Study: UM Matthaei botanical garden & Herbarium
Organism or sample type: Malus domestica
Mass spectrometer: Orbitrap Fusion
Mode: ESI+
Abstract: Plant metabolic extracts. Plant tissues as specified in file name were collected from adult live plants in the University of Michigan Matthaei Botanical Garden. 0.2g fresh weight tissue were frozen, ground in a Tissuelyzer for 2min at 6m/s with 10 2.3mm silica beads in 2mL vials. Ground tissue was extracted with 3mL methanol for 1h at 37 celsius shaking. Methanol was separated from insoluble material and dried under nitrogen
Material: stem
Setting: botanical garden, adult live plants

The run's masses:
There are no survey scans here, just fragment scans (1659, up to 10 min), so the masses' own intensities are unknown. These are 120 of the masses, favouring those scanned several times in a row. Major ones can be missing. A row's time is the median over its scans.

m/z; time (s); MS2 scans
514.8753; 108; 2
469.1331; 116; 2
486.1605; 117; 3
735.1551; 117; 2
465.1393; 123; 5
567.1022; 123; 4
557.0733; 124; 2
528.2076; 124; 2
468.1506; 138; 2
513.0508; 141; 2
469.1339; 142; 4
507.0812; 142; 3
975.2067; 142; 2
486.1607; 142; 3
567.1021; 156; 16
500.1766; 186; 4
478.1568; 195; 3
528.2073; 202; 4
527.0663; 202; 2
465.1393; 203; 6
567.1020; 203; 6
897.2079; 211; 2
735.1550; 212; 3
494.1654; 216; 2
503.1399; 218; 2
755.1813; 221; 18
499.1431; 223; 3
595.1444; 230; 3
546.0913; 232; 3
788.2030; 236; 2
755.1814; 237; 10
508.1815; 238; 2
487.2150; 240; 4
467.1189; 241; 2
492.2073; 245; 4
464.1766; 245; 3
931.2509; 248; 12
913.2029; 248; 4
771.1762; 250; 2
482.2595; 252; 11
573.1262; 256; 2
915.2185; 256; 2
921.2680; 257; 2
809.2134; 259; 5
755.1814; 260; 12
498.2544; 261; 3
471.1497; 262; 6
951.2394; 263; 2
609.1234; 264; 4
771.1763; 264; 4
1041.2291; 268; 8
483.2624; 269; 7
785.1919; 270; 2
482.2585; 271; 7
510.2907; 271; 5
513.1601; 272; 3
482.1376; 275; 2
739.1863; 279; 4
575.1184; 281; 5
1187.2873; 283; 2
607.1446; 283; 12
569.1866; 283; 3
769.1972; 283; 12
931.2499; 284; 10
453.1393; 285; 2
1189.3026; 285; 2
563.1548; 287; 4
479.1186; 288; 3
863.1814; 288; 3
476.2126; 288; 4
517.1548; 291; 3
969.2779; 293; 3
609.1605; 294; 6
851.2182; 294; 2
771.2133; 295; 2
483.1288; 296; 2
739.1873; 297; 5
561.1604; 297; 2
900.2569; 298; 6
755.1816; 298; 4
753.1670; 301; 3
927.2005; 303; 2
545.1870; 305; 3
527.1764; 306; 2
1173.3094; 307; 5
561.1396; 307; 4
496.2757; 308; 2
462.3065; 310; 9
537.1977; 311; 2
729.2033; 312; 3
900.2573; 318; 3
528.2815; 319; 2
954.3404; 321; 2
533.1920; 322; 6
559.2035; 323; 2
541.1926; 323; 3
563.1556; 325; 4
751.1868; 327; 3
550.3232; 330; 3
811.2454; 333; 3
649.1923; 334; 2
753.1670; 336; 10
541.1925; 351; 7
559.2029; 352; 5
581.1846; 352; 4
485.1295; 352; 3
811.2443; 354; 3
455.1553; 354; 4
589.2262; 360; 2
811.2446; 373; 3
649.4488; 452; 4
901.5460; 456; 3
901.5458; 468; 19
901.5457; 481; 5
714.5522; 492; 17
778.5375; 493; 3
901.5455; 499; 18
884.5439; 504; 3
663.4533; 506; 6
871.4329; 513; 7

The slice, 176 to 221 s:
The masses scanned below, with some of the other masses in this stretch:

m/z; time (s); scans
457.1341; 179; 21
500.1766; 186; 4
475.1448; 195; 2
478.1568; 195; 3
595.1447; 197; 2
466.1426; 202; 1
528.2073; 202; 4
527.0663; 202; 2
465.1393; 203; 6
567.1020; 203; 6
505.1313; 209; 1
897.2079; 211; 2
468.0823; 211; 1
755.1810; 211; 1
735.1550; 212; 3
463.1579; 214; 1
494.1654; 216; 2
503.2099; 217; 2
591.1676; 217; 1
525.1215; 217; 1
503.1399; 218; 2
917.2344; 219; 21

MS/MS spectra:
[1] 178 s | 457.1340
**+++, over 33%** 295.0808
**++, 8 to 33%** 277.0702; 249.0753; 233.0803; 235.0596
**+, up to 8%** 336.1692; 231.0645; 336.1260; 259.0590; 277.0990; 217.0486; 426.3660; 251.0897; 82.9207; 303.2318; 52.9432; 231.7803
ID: Ion C20H25O12+, likely [M+H]+ of C20H24O12; structure open.
Assigned peaks:
- 233.0803 C13H13O4+
- 235.0596 C12H11O5+
- 249.0753 C13H13O5+
- 277.0702 C14H13O6+
- 295.0808 C14H15O7+

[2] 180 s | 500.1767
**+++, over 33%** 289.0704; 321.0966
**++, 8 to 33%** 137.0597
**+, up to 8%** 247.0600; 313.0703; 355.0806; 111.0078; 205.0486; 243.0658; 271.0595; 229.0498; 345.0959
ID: Ion C22H30NO12+, likely [M+NH4]+ of C22H26O12; structure open.
Assigned peaks:
- 137.0597 C8H9O2+
- 247.0600 C13H11O5+
- 289.0704 C15H13O6+
- 321.0966 C16H17O7+

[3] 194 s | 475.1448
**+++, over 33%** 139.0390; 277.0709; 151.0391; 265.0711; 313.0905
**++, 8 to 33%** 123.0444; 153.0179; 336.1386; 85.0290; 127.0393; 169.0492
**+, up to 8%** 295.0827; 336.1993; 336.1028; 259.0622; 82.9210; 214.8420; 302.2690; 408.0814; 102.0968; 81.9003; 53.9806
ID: Ion formula probably C20H27O13+.
Assigned peaks:
- 85.0290 C4H5O2+
- 123.0444 C7H7O2+
- 127.0393 C6H7O3+
- 139.0390 C7H7O3+
- 151.0391 C8H7O3+
- 153.0179 C7H5O4+
- 169.0492 C8H9O4+
- 265.0711 C13H13O6+
- 277.0709 C14H13O6+
- 295.0827 C14H15O7+
- 313.0905 C14H17O8+

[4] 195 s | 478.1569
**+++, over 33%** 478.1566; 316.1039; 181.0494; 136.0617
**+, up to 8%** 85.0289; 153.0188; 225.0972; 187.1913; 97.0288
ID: Losses from the precursor: C6H10O5 to 316.1039. No formula scored well. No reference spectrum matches.

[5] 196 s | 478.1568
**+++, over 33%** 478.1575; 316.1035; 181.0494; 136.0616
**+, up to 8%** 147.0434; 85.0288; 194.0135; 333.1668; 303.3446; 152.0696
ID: Losses from the precursor: C6H10O5 to 316.1035. By mass alone: 85.0288 C4H5O2+. No formula scored well. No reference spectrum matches.

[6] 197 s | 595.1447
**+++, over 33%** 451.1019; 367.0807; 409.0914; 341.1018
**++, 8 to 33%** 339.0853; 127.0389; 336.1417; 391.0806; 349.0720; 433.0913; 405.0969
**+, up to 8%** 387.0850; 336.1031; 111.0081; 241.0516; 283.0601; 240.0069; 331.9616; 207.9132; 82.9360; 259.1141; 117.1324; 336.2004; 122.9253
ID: Ion formula C30H27O13+; adduct and structure open.
Assigned peaks:
- 111.0081 C5H3O3+
- 127.0389 C6H7O3+
- 283.0601 C16H11O5+
- 339.0853 C19H15O6+
- 341.1018 C19H17O6+
- 349.0720 C20H13O6+
- 367.0807 C20H15O7+
- 387.0850 C23H15O6+
- 391.0806 C22H15O7+
- 405.0969 C23H17O7+
- 409.0914 C22H17O8+
- 433.0913 C24H17O8+
- 451.1019 C24H19O9+

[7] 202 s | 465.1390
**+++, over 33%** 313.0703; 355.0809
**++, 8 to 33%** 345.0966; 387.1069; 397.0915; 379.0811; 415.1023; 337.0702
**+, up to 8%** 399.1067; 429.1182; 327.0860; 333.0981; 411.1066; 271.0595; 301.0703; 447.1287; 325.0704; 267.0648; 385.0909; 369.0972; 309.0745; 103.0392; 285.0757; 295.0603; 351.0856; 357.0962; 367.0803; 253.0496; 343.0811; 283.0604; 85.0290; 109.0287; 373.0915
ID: Ion formula C22H25O11+; adduct and structure open.
Assigned peaks:
- 267.0648 C16H11O4+
- 271.0595 C15H11O5+
- 301.0703 C16H13O6+
- 313.0703 C17H13O6+
- 327.0860 C18H15O6+
- 333.0981 C17H17O7+
- 337.0702 C19H13O6+
- 345.0966 C18H17O7+
- 355.0809 C19H15O7+
- 369.0972 C20H17O7+
- 379.0811 C21H15O7+
- 385.0909 C20H17O8+
- 387.1069 C20H19O8+ loss of C2H6O3
- 397.0915 C21H17O8+
- 399.1067 C21H19O8+
- 411.1066 C22H19O8+ loss of 3 H2O
- 415.1023 C21H19O9+
- 429.1182 C22H21O9+ loss of 2 H2O
- 447.1287 C22H23O10+ loss of H2O

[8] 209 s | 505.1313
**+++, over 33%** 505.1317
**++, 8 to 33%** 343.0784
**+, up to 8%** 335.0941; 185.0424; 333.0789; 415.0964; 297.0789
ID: Ion formula probably C22H26NaO12+.
Assigned peaks:
- 185.0424 C6H10NaO5+
- 335.0941 C11H20NaO10+
- 343.0784 C16H16NaO7+
- 505.1317 C22H26NaO12+ (precursor)

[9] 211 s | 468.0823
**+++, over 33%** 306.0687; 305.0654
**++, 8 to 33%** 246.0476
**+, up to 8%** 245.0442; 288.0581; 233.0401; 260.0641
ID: No formula scored well. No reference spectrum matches.

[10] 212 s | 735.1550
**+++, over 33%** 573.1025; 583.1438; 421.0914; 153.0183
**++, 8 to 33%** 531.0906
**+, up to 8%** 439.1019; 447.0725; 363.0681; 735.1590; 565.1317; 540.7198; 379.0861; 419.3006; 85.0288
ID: Ion C36H31O17+, likely [M+H]+ of C36H30O17; structure open. Class: Flavonoids.
Assigned peaks:
- 153.0183 C7H5O4+
- 421.0914 C23H17O8+
- 439.1019 C23H19O9+
- 447.0725 C24H15O9+
- 531.0906 C28H19O11+
- 573.1025 C30H21O12+
- 583.1438 C29H27O13+
- 735.1590 C36H31O17+ (precursor)

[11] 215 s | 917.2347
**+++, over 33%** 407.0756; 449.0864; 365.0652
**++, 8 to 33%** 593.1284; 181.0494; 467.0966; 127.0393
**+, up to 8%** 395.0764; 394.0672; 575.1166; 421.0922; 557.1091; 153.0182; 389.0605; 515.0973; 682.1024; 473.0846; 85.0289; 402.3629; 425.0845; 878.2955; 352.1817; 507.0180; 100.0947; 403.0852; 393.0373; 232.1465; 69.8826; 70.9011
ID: Ion C42H45O23+, likely [M+H]+ of C42H44O23; structure open.
Assigned peaks:
- 127.0393 C6H7O3+
- 153.0182 C7H5O4+
- 181.0494 C9H9O4+
- 365.0652 C20H13O7+
- 395.0764 C21H15O8+
- 407.0756 C22H15O8+
- 421.0922 C23H17O8+
- 449.0864 C24H17O9+
- 467.0966 C24H19O10+
- 515.0973 C28H19O10+
- 557.1091 C30H21O11+
- 575.1166 C30H23O12+
- 593.1284 C30H25O13+

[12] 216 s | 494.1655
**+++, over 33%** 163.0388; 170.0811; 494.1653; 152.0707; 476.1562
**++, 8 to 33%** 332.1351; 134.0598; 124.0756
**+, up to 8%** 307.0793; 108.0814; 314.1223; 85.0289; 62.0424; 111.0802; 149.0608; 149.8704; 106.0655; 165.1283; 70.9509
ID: Ion formula C23H28NO11+; adduct and structure open.
Assigned peaks:
- 85.0289 C4H5O2+
- 106.0655 C7H8N+
- 108.0814 C7H10N+
- 111.0802 C7H11O+
- 124.0756 C7H10NO+
- 134.0598 C8H8NO+
- 149.0608 C9H9O2+
- 152.0707 C8H10NO2+
- 163.0388 C9H7O3+
- 165.1283 C11H17O+
- 170.0811 C8H12NO3+
- 314.1223 C14H20NO7+
- 332.1351 C14H22NO8+
- 476.1562 C23H26NO10+ loss of H2O
- 494.1653 C23H28NO11+ (precursor)

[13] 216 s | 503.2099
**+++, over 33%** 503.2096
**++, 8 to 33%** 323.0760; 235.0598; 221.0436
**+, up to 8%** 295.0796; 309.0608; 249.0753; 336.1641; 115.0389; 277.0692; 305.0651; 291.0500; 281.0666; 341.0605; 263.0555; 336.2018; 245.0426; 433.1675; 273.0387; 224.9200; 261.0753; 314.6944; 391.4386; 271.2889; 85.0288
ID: By mass alone: 115.0389 C5H7O3+, 85.0288 C4H5O2+. No formula scored well. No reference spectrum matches.

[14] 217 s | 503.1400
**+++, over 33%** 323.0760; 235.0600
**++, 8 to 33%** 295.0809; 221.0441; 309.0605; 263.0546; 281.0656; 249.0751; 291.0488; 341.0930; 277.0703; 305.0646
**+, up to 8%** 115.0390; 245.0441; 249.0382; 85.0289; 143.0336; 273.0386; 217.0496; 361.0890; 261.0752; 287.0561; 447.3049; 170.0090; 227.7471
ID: Ion formula C21H27O14+; adduct and structure open.
Assigned peaks:
- 115.0390 C5H7O3+
- 221.0441 C11H9O5+
- 235.0600 C12H11O5+
- 245.0441 C13H9O5+
- 249.0751 C13H13O5+
- 263.0546 C13H11O6+
- 277.0703 C14H13O6+
- 281.0656 C13H13O7+
- 291.0488 C14H11O7+
- 295.0809 C14H15O7+
- 305.0646 C15H13O7+
- 309.0605 C14H13O8+
- 323.0760 C15H15O8+

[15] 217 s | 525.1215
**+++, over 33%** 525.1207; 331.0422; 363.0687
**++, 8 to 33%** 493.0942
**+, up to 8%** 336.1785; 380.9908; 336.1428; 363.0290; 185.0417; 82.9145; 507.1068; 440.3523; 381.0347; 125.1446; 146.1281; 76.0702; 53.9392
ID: Ion formula probably C21H26NaO14+.
Assigned peaks:
- 185.0417 C6H10NaO5+
- 331.0422 C14H12NaO8+
- 363.0687 C15H16NaO9+
- 493.0942 C20H22NaO13+ loss of CH4O
- 525.1207 C21H26NaO14+ (precursor)

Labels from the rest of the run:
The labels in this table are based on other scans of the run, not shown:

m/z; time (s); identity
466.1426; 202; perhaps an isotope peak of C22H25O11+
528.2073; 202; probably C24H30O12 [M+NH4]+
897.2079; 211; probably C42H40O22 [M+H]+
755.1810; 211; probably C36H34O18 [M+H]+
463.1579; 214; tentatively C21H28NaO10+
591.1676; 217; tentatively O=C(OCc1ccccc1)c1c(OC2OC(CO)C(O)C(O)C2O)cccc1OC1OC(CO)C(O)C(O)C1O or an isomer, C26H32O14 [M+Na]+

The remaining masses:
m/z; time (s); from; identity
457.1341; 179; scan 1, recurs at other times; probably C20H24O12 [M+H]+ (perhaps background, or a peak's tail)
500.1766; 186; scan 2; probably C22H26O12 [M+NH4]+
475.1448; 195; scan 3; tentatively C20H27O13+
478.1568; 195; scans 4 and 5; unknown
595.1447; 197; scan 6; C30H27O13+
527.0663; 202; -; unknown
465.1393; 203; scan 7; C22H25O11+
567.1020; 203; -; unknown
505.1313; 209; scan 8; tentatively C22H26NaO12+
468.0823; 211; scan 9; unknown
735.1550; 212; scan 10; probably C36H30O17 [M+H]+
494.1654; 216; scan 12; C23H28NO11+
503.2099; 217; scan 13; unknown
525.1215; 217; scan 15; tentatively C21H26NaO14+
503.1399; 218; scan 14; C21H27O14+
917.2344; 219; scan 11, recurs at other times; probably C42H44O23 [M+H]+ (perhaps background, or a peak's tail)